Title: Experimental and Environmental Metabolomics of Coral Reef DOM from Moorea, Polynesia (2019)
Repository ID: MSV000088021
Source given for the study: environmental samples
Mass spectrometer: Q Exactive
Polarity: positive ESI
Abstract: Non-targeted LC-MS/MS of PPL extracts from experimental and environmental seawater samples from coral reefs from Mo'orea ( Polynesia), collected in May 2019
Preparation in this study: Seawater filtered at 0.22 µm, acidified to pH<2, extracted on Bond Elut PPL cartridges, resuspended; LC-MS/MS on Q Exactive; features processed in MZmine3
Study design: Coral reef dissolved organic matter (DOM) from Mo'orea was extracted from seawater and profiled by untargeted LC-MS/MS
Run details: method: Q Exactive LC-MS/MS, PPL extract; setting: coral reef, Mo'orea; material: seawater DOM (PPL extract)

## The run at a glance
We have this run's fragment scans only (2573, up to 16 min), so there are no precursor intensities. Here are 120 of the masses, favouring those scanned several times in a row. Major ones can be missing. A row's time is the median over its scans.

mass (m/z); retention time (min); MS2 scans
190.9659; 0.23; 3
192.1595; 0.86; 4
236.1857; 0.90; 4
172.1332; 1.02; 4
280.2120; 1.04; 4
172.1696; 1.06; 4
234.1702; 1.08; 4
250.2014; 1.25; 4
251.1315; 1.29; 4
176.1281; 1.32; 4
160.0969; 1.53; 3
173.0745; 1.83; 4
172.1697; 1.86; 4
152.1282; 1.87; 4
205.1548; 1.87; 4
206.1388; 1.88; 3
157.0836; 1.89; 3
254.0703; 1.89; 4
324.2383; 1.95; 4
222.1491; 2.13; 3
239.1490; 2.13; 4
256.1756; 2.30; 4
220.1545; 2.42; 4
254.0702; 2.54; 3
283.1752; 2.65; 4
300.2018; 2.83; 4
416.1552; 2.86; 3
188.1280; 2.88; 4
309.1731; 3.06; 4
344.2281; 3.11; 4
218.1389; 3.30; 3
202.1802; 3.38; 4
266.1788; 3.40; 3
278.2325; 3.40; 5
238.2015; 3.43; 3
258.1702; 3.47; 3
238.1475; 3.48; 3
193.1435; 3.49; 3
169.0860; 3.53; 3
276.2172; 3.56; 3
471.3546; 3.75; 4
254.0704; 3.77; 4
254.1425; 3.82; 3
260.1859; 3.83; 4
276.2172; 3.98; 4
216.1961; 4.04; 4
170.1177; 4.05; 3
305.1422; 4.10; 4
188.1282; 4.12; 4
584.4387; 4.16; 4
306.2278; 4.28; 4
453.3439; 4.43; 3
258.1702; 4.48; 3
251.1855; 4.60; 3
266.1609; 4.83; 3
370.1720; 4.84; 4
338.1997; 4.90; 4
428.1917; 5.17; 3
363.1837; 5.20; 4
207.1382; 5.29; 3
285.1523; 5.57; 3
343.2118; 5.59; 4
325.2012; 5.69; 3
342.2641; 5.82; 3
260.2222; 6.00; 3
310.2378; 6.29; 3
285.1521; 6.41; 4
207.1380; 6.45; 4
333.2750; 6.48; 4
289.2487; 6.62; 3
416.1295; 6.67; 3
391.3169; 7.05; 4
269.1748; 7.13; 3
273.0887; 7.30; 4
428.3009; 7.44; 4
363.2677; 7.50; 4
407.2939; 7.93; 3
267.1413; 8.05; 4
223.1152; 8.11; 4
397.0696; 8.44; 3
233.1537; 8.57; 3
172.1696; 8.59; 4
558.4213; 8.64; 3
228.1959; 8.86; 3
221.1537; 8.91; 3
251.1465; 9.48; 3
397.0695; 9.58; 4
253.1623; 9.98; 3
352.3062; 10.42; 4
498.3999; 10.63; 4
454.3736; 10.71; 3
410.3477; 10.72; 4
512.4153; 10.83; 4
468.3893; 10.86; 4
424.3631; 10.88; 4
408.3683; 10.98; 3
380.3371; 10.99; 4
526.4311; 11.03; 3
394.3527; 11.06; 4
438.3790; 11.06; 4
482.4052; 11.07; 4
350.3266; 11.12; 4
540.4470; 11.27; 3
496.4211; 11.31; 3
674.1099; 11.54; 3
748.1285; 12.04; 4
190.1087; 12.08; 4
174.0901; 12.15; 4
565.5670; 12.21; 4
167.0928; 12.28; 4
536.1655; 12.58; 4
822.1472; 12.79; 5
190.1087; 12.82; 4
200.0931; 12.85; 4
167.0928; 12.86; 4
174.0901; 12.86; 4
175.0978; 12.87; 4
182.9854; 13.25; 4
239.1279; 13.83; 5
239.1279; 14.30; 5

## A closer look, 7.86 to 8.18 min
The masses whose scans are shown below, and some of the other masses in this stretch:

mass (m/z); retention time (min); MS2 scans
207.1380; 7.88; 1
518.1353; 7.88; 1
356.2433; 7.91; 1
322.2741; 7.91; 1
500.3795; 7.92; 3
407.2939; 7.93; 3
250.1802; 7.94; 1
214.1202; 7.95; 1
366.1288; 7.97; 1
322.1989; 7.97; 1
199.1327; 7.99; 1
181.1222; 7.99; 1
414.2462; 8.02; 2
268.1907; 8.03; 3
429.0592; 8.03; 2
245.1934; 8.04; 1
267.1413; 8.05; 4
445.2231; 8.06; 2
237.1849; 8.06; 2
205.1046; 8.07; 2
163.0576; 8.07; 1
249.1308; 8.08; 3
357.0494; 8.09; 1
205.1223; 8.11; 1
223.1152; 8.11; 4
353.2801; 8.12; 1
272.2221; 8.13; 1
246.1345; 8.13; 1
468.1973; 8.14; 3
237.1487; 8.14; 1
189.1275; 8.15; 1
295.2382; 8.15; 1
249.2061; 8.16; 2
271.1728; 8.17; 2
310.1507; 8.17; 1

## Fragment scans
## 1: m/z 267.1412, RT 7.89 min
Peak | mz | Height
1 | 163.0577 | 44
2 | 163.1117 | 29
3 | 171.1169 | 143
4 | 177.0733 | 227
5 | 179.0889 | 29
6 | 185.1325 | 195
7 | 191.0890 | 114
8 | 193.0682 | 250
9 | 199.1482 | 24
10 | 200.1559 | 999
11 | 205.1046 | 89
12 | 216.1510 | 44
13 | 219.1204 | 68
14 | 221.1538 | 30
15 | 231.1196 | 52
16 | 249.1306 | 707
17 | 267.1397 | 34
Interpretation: The ion is C15H23O2S+. (p = 0.97).
Peak assignments:
267.1397 C15H23O2S+ (precursor)
249.1306 C15H21OS+ (loss of H2O)
231.1196 C15H19S+ (loss of 2 H2O)
219.1204 C14H19S+ (loss of CH4O2)
205.1046 C13H17S+ (loss of C2H6O2)
200.1559 C15H20+•
193.0682 C11H13OS+ (loss of C4H10O)
191.0890 C12H15S+ (loss of C3H8O2)
185.1325 C14H17+
177.0733 C11H13S+ (loss of C4H10O2)
171.1169 C13H15+
163.0577 C10H11S+

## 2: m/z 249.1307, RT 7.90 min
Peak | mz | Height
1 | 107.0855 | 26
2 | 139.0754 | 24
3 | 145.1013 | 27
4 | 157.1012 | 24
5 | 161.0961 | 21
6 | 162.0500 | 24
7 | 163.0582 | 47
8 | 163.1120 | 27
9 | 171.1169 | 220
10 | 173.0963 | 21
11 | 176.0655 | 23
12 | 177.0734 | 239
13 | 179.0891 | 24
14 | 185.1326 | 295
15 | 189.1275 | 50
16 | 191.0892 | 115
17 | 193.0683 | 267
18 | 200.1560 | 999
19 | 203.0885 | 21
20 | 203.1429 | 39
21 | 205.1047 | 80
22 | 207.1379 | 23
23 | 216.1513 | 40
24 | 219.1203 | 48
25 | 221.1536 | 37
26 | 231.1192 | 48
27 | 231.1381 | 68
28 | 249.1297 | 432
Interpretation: Ion formula probably C15H21OS+. (p = 0.89).
Peak assignments:
249.1297 C15H21OS+ (precursor)
219.1203 C14H19S+ (loss of CH2O)
205.1047 C13H17S+ (loss of C2H4O)
200.1560 C15H20+•
193.0683 C11H13OS+ (loss of C4H8)
191.0892 C12H15S+ (loss of C3H6O)
189.1275 C13H17O+ (loss of C2H4S)
185.1326 C14H17+ (loss of CH4OS)
177.0734 C11H13S+ (loss of C4H8O)
171.1169 C13H15+ (loss of C2H6OS)
163.0582 C10H11S+ (loss of C5H10O)

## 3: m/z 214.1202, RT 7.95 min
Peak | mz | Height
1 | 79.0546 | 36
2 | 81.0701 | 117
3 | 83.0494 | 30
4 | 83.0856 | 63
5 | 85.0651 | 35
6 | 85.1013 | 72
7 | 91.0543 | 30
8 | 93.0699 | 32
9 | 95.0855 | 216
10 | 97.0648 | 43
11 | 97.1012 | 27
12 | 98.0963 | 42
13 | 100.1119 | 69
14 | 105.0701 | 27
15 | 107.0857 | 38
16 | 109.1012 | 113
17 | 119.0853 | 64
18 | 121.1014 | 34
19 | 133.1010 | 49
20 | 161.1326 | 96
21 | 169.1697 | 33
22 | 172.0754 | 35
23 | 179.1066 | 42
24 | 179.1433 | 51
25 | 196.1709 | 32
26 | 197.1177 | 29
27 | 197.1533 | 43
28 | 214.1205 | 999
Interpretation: Ion formula probably C12H17NNaO+. A better scan would help confirm this. (p = 0.79).
Peak assignments:
214.1205 C12H17NNaO+ (precursor)
197.1177 C12H16NNa+•
161.1326 C12H17+ (loss of NNaO)
133.1010 C10H13+ (loss of C2H4NNaO)
121.1014 C9H13+ (loss of C3H4NNaO)
119.0853 C9H11+ (loss of C3H6NNaO)
109.1012 C8H13+
107.0857 C8H11+
105.0701 C8H9+
100.1119 C6H14N+
98.0963 C6H12N+
97.1012 C7H13+
97.0648 C6H9O+
95.0855 C7H11+
93.0699 C7H9+
91.0543 C7H7+
85.1013 C6H13+
85.0651 C5H9O+
83.0856 C6H11+
83.0494 C5H7O+
81.0701 C6H9+
79.0546 C6H7+

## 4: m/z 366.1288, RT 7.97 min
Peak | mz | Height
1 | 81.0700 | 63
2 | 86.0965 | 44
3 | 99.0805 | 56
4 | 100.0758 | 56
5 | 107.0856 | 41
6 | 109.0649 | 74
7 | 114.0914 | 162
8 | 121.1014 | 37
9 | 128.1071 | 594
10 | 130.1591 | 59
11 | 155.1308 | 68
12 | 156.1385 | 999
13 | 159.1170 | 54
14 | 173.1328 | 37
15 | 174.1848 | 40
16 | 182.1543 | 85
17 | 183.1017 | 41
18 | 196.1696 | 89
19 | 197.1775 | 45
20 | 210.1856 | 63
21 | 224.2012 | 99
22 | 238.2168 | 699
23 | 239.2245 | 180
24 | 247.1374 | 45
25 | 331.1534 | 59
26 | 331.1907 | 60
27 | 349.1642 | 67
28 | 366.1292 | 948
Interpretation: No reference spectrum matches. No confident formula. Fragments with one fitting formula: 159.1170 C12H15+, 156.1385 C9H18NO+, 130.1591 C8H20N+, 128.1071 C7H14NO+, 114.0914 C6H12NO+, 109.0649 C7H9O+, 100.0758 C5H10NO+, 99.0805 C6H11O+, 81.0700 C6H9+.

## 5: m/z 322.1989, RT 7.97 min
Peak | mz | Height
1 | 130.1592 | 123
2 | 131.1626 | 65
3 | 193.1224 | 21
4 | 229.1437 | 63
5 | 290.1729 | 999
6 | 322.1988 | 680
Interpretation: Ion formula probably C16H29NNaO4+. (p = 0.55).
Peak assignments:
322.1988 C16H29NNaO4+ (precursor)
290.1729 C15H25NNaO3+ (loss of CH4O)
229.1437 C12H21O4+ (loss of C4H8NNa)
130.1592 C8H20N+

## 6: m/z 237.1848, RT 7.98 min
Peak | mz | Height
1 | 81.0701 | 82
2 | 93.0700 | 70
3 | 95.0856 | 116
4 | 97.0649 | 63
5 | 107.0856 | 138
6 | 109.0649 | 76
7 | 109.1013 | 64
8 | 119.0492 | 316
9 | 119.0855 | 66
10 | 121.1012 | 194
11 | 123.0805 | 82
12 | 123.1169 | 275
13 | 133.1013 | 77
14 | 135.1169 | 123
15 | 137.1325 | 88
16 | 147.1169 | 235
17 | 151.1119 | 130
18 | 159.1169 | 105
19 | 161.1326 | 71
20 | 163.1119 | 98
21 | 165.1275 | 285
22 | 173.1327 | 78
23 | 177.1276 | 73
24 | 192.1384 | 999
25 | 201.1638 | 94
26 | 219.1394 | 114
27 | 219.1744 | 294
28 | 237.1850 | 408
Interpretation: Likely formula C15H24O2 ([M+H]+, ion C15H25O2+). (p = 0.86).
Peak assignments:
237.1850 C15H25O2+ (precursor)
219.1744 C15H23O+ (loss of H2O)
201.1638 C15H21+ (loss of 2 H2O)
177.1276 C12H17O+ (loss of C3H8O)
173.1327 C13H17+
165.1275 C11H17O+ (loss of C4H8O)
163.1119 C11H15O+ (loss of C4H10O)
161.1326 C12H17+ (loss of C3H8O2)
159.1169 C12H15+
151.1119 C10H15O+ (loss of C5H10O)
147.1169 C11H15+ (loss of C4H10O2)
137.1325 C10H17+
135.1169 C10H15+
133.1013 C10H13+
123.1169 C9H15+
123.0805 C8H11O+
121.1012 C9H13+
119.0855 C9H11+
119.0492 C8H7O+
109.1013 C8H13+
109.0649 C7H9O+
107.0856 C8H11+
97.0649 C6H9O+
95.0856 C7H11+
93.0700 C7H9+
81.0701 C6H9+

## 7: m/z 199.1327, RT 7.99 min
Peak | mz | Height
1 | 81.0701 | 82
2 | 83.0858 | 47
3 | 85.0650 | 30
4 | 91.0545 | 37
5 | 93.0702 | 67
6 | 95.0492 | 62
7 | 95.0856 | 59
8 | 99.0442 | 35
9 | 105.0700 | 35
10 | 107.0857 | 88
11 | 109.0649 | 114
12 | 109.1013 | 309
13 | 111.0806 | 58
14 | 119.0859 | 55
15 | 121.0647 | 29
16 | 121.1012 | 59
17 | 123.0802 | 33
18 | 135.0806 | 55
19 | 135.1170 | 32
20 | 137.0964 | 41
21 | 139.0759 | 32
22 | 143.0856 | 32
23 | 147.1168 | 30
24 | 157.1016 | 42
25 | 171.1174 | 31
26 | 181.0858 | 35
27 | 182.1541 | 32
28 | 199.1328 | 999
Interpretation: Likely formula C11H18O3 ([M+H]+, ion C11H19O3+). (p = 0.87).
Peak assignments:
199.1328 C11H19O3+ (precursor)
139.0759 C8H11O2+ (loss of C3H8O)
137.0964 C9H13O+ (loss of C2H6O2)
135.1170 C10H15+ (loss of CH2O2 + H2O)
135.0806 C9H11O+
123.0802 C8H11O+ (loss of C3H8O2)
121.1012 C9H13+ (loss of C2H6O3)
121.0647 C8H9O+
119.0859 C9H11+
111.0806 C7H11O+ (loss of C4H8O2)
109.1013 C8H13+ (loss of C3H6O3)
109.0649 C7H9O+ (loss of C4H10O2)
107.0857 C8H11+ (loss of C3H8O3)
105.0700 C8H9+
99.0442 C5H7O2+
95.0856 C7H11+
95.0492 C6H7O+
93.0702 C7H9+
91.0545 C7H7+
85.0650 C5H9O+
83.0858 C6H11+
81.0701 C6H9+

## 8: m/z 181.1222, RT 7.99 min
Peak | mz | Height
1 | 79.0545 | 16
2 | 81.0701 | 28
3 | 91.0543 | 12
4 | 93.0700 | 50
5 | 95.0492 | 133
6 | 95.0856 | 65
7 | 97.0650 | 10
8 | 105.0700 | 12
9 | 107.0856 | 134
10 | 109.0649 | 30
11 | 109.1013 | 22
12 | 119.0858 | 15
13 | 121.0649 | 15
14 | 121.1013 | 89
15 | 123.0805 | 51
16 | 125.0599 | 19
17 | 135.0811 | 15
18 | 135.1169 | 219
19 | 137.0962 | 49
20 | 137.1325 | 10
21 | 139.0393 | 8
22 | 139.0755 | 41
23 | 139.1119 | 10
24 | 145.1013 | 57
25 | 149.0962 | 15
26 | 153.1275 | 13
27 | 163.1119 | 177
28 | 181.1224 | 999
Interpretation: Comes out with scan 7, and the two masses fit one molecule, C11H18O3, as [M+H]+ there and [M+H-H2O]+ here. Going by this scan only: Tentative: Dihydroactinidiolide (C11H16O2, [M+H]+), CC1(C)CCCC2(C)OC(=O)C=C12, or a close isomer.
Peak assignments:
181.1224 C11H17O2+ (precursor)
163.1119 C11H15O+ (loss of H2O)
153.1275 C10H17O+ (loss of CO)
145.1013 C11H13+ (loss of 2 H2O)
139.0755 C8H11O2+ (loss of C3H6)
137.1325 C10H17+ (loss of CO2)
135.1169 C10H15+ (loss of CH2O2)
125.0599 C7H9O2+ (loss of C4H8)
123.0805 C8H11O+ (loss of C3H6O)
121.1013 C9H13+ (loss of C2H4O2)
121.0649 C8H9O+ (loss of C3H8O)
119.0858 C9H11+ (loss of C2H6O2)
109.1013 C8H13+ (loss of C3H4O2)
107.0856 C8H11+ (loss of C3H6O2)
105.0700 C8H9+ (loss of C3H8O2)
97.0650 C6H9O+ (loss of C5H8O)
95.0856 C7H11+ (loss of C4H6O2)
93.0700 C7H9+ (loss of C4H8O2)
91.0543 C7H7+ (loss of C4H10O2)
81.0701 C6H9+
79.0545 C6H7+

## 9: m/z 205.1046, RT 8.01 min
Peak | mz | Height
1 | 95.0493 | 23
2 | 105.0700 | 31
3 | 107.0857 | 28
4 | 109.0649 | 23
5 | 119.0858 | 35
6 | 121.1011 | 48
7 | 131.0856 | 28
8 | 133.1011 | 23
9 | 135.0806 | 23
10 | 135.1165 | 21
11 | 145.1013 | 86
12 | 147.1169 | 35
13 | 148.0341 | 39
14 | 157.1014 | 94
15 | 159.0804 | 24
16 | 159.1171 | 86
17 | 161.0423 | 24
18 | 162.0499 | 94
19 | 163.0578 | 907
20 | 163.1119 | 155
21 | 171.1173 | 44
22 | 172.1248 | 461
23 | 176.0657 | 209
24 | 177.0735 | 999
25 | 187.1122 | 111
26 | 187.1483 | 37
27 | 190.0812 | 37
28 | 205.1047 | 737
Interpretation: The ion is C13H17S+. (p = 0.99).
Peak assignments:
205.1047 C13H17S+ (precursor)
177.0735 C11H13S+ (loss of C2H4)
176.0657 C11H12S+•
172.1248 C13H16+•
171.1173 C13H15+ (loss of H2S)
163.0578 C10H11S+ (loss of C3H6)
159.1171 C12H15+ (loss of CH2S)
157.1014 C12H13+ (loss of CH4S)
145.1013 C11H13+ (loss of C2H4S)
121.1011 C9H13+ (loss of C4H4S)

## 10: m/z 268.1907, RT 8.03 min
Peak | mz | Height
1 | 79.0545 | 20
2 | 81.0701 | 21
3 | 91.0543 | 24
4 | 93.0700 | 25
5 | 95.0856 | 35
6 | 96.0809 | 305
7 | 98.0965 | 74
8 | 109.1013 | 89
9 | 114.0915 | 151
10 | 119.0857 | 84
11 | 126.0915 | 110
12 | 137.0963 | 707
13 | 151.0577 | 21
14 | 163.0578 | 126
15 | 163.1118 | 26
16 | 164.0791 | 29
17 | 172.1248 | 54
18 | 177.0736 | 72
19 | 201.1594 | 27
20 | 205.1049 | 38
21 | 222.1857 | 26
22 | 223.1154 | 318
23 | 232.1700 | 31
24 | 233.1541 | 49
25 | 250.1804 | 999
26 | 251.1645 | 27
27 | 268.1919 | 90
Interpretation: The ion is C15H26NO3+. (p = 1.00).
Peak assignments:
268.1919 C15H26NO3+ (precursor)
250.1804 C15H24NO2+ (loss of H2O)
233.1541 C15H21O2+ (loss of H2O + NH3)
137.0963 C9H13O+
126.0915 C7H12NO+
119.0857 C9H11+
114.0915 C6H12NO+
109.1013 C8H13+
98.0965 C6H12N+
96.0809 C6H10N+

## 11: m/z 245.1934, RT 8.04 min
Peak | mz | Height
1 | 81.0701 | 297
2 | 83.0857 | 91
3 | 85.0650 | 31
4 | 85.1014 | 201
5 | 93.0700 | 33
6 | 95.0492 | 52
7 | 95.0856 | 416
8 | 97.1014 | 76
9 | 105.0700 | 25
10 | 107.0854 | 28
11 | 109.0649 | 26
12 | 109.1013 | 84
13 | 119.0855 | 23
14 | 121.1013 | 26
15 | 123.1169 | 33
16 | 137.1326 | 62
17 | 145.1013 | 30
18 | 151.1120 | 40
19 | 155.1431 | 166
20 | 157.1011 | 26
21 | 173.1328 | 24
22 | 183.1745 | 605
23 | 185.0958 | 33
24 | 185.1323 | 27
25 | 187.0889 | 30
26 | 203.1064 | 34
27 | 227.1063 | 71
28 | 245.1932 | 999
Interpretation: Ion formula probably C14H29OS+. (p = 0.56).
Peak assignments:
245.1932 C14H29OS+ (precursor)
183.1745 C12H23O+ (loss of C2H6S)
155.1431 C10H19O+ (loss of C4H10S)
137.1326 C10H17+
123.1169 C9H15+
121.1013 C9H13+
109.1013 C8H13+
107.0854 C8H11+
97.1014 C7H13+
95.0856 C7H11+
93.0700 C7H9+
85.1014 C6H13+
85.0650 C5H9O+
83.0857 C6H11+
81.0701 C6H9+
Candidates for C14H29OS [M]+, with the chance of each:
CCCCCCCCCC(=O)CC[S+](C)C (in silico) (0.16)
other (0.84)

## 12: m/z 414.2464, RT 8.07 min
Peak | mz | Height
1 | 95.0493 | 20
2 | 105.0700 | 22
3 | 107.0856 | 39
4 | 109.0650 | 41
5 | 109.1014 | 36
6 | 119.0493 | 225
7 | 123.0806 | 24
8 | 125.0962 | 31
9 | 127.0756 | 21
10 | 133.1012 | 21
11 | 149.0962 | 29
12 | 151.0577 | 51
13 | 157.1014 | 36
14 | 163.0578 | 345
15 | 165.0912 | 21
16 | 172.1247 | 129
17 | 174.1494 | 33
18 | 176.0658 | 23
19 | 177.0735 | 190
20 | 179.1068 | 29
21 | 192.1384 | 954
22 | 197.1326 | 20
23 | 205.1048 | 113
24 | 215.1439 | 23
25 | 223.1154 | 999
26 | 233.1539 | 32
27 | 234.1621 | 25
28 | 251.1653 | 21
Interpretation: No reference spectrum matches. Candidate ion formulas, none certain: C25H36NO2S+, score 0.90. If right, neutral C25H35NO2S, [M+H]+. Under C25H36NO2S+: fragments: 223.1154 C13H19OS+, 205.1048 C13H17S+, 192.1384 C12H18NO+, 177.0735 C11H13S+, 163.0578 C10H11S+, 151.0577 C9H11S+, 119.0493 C8H7O+, 109.0650 C7H9O+.

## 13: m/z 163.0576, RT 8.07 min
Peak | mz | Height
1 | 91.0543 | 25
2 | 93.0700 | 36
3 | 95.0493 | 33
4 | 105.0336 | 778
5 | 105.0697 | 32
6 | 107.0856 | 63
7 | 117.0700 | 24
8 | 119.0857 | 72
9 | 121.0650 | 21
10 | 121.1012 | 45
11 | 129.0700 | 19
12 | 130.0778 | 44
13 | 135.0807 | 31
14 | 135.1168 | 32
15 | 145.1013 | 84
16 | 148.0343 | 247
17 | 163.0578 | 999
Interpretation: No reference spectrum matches. No confident formula.

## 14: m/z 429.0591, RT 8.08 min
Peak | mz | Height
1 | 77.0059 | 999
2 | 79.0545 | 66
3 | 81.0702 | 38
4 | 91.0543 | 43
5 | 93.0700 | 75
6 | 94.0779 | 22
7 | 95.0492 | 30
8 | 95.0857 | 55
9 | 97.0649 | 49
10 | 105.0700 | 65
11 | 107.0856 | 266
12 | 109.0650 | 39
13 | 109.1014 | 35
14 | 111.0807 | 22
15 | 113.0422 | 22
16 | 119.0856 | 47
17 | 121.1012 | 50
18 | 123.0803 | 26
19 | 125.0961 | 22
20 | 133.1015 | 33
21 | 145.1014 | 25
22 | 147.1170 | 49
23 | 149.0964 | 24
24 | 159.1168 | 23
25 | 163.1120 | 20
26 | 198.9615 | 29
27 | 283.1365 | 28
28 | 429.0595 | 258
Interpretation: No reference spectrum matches. Candidate ion formulas, none certain: C16H22BrN4O3S+, score 0.10. Fragments with one fitting formula: 121.1012 C9H13+, 107.0856 C8H11+, 105.0700 C8H9+, 95.0857 C7H11+, 93.0700 C7H9+, 79.0545 C6H7+.

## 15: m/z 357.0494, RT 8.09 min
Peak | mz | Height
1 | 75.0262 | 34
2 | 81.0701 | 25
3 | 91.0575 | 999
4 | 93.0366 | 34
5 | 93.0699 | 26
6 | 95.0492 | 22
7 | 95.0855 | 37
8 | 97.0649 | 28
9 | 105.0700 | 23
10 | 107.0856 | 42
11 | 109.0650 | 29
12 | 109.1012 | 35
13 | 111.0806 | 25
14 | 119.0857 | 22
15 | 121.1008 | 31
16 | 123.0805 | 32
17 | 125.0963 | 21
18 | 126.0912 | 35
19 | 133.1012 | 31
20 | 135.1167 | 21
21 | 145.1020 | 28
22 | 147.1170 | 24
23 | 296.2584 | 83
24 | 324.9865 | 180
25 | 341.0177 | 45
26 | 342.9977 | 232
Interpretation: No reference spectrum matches. Candidate ion formulas, none certain: C15H18ClN2O2S2+, score 0.20.

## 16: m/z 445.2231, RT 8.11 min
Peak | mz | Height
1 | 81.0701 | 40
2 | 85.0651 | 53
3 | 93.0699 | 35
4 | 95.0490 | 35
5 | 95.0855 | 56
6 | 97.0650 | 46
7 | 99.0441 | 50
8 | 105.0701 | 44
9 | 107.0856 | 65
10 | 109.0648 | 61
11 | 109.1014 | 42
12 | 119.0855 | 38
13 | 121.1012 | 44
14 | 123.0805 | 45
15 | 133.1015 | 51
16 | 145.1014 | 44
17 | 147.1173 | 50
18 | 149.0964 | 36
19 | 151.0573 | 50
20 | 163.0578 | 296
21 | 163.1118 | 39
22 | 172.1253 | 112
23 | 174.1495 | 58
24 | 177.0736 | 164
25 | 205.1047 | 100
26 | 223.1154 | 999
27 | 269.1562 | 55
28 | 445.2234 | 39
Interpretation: Ion formula probably C26H37O2S2+. (p = 0.51).
Peak assignments:
445.2234 C26H37O2S2+ (precursor)
223.1154 C13H19OS+
205.1047 C13H17S+
177.0736 C11H13S+
172.1253 C13H16+•
163.0578 C10H11S+
151.0573 C9H11S+
147.1173 C11H15+
145.1014 C11H13+
133.1015 C10H13+
123.0805 C8H11O+
121.1012 C9H13+
109.1014 C8H13+
109.0648 C7H9O+
107.0856 C8H11+
105.0701 C8H9+
99.0441 C5H7O2+
97.0650 C6H9O+
95.0855 C7H11+
85.0651 C5H9O+

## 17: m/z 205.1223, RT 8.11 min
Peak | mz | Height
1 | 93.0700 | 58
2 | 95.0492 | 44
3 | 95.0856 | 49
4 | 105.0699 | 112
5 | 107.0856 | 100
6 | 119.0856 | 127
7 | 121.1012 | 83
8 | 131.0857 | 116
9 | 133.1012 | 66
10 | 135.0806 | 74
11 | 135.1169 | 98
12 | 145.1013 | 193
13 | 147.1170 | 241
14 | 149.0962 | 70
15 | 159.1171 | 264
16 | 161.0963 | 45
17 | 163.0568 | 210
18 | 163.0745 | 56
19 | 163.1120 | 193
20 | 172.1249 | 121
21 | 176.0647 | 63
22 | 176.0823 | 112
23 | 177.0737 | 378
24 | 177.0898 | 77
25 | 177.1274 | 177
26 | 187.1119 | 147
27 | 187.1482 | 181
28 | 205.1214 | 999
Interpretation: The ion is C13H17O2+. (p = 1.00).
Peak assignments:
205.1214 C13H17O2+ (precursor)
187.1119 C13H15O+ (loss of H2O)
177.1274 C12H17O+ (loss of CO)
163.1120 C11H15O+ (loss of C2H2O)
163.0745 C10H11O2+ (loss of C3H6)
161.0963 C11H13O+ (loss of C2H4O)
159.1171 C12H15+ (loss of CH2O2)
149.0962 C10H13O+ (loss of C3H4O)
147.1170 C11H15+ (loss of C2H2O2)
145.1013 C11H13+ (loss of C2H4O2)
135.1169 C10H15+ (loss of C3H2O2)
135.0806 C9H11O+ (loss of C4H6O)
133.1012 C10H13+ (loss of C3H4O2)
131.0857 C10H11+ (loss of C3H6O2)
121.1012 C9H13+ (loss of C4H4O2)
119.0856 C9H11+ (loss of C4H6O2)
107.0856 C8H11+ (loss of C5H6O2)
105.0699 C8H9+
95.0856 C7H11+
95.0492 C6H7O+
93.0700 C7H9+

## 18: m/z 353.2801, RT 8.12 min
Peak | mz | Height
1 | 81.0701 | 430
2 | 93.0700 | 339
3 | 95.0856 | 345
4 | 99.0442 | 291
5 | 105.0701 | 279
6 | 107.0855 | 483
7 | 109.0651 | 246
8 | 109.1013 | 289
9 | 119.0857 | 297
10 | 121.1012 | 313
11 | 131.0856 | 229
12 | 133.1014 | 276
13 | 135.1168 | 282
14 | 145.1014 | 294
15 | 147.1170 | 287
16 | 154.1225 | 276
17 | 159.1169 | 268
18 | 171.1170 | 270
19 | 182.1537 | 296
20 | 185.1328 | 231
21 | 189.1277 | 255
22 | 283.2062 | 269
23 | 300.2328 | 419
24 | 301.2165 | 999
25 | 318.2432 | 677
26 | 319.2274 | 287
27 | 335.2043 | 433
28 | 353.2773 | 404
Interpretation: Ion formula probably C20H37N2O3+. Another ion of the same compound would help confirm this. (p = 0.59).
Peak assignments:
353.2773 C20H37N2O3+ (precursor)
318.2432 C20H32NO2+ (loss of H2O + NH3)
300.2328 C20H30NO+ (loss of 2 H2O + NH3)
189.1277 C13H17O+
185.1328 C14H17+
182.1537 C11H20NO+
171.1170 C13H15+
159.1169 C12H15+
154.1225 C9H16NO+
147.1170 C11H15+
145.1014 C11H13+
135.1168 C10H15+
133.1014 C10H13+
131.0856 C10H11+
121.1012 C9H13+
119.0857 C9H11+
109.1013 C8H13+
109.0651 C7H9O+
107.0855 C8H11+
105.0701 C8H9+
99.0442 C5H7O2+
95.0856 C7H11+
93.0700 C7H9+
81.0701 C6H9+

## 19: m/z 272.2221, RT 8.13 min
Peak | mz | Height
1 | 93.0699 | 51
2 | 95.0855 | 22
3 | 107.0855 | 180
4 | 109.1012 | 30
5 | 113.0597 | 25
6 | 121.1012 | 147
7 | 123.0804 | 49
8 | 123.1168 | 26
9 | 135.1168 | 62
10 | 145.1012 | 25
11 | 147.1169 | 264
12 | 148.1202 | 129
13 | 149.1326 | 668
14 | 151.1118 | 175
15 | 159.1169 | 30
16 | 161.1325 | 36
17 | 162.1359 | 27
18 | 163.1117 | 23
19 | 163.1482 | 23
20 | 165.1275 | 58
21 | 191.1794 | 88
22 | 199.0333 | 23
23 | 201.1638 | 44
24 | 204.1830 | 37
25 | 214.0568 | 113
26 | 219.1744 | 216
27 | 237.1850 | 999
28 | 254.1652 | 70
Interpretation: Likely formula C15H26O3 ([M+NH4]+, ion C15H30NO3+). (p = 0.99).
Peak assignments:
237.1850 C15H25O2+ (loss of H2O + NH3)
219.1744 C15H23O+ (loss of 2 H2O + NH3)
201.1638 C15H21+
191.1794 C14H23+
149.1326 C11H17+
147.1169 C11H15+
135.1168 C10H15+
123.0804 C8H11O+
121.1012 C9H13+
107.0855 C8H11+
93.0699 C7H9+

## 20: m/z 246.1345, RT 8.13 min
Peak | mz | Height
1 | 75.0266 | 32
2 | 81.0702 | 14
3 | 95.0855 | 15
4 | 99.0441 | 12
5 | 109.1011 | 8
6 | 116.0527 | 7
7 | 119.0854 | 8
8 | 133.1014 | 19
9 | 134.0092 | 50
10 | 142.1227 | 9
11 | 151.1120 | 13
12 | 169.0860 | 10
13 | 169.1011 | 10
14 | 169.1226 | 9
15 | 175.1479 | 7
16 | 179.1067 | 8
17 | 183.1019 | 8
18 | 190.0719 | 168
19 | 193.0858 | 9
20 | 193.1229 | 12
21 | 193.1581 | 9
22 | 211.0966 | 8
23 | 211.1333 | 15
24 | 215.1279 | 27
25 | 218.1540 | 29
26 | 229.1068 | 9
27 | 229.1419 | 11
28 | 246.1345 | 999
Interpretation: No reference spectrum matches. Candidate ion formulas, none certain: C12H24NS2+, score 0.08. Losses from the precursor: C4H8 to 190.0719. Fragments with one fitting formula: 169.1226 C10H17O2+, 169.1011 C13H13+, 169.0860 C9H13O3+, 142.1227 C8H16NO+, 109.1011 C8H13+, 99.0441 C5H7O2+, 95.0855 C7H11+, 81.0702 C6H9+.

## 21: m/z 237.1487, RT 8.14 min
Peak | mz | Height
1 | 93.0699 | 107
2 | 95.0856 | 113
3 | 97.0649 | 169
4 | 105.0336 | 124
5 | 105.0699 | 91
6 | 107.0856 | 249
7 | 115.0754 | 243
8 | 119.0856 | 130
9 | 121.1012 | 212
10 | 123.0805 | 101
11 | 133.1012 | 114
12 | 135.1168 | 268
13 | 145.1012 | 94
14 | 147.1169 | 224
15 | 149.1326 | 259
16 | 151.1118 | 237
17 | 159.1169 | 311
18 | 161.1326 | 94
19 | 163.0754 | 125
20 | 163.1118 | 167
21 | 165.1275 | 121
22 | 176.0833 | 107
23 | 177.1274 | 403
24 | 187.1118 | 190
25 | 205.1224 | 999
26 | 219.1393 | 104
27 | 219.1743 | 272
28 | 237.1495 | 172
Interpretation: Likely formula C14H20O3 ([M+H]+, ion C14H21O3+). (p = 0.86).
Peak assignments:
237.1495 C14H21O3+ (precursor)
205.1224 C13H17O2+ (loss of CH4O)
187.1118 C13H15O+
177.1274 C12H17O+ (loss of C2H4O2)
176.0833 C11H12O2+•
165.1275 C11H17O+ (loss of C3H4O2)
163.1118 C11H15O+ (loss of C3H6O2)
163.0754 C10H11O2+ (loss of C4H10O)
161.1326 C12H17+ (loss of C2H4O3)
159.1169 C12H15+ (loss of C2H6O3)
151.1118 C10H15O+ (loss of C4H6O2)
149.1326 C11H17+ (loss of C3H4O3)
147.1169 C11H15+ (loss of C3H6O3)
145.1012 C11H13+ (loss of C3H8O3)
135.1168 C10H15+
133.1012 C10H13+
123.0805 C8H11O+
121.1012 C9H13+
119.0856 C9H11+
115.0754 C6H11O2+
107.0856 C8H11+
105.0699 C8H9+
105.0336 C7H5O+
97.0649 C6H9O+
95.0856 C7H11+
93.0699 C7H9+

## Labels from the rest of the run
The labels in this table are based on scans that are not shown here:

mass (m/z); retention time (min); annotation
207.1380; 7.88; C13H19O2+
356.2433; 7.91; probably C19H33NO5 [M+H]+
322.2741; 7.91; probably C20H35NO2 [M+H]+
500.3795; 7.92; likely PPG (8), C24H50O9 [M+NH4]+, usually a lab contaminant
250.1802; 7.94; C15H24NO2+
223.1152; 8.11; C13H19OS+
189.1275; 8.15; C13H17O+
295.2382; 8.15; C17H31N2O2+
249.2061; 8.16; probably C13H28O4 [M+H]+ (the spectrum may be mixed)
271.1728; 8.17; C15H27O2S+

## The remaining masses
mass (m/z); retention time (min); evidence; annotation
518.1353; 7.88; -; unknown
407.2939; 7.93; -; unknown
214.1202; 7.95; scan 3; tentatively C12H17NNaO+
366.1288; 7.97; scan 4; unknown
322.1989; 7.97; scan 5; tentatively C16H29NNaO4+
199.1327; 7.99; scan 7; probably C11H18O3 [M+H]+
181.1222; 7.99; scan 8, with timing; tentatively Dihydroactinidiolide or an isomer, C11H16O2 [M+H]+, though it may just be [M+H-H2O]+ of the molecule that gives 199.1327 (C11H18O3)
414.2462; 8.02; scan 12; unknown
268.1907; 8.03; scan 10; C15H26NO3+
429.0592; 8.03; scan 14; unknown
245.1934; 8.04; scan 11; tentatively C14H29OS+
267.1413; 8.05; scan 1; C15H23O2S+
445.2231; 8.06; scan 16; tentatively C26H37O2S2+
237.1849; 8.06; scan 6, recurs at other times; probably C15H24O2 [M+H]+ (perhaps background, or a peak's tail)
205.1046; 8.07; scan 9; C13H17S+
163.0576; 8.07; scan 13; unknown
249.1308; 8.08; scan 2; tentatively C15H21OS+
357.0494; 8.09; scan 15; unknown
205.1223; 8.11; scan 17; C13H17O2+
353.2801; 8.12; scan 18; tentatively C20H37N2O3+
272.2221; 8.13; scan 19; probably C15H26O3 [M+NH4]+
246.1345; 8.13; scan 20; unknown
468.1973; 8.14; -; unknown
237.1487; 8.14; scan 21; probably C14H20O3 [M+H]+
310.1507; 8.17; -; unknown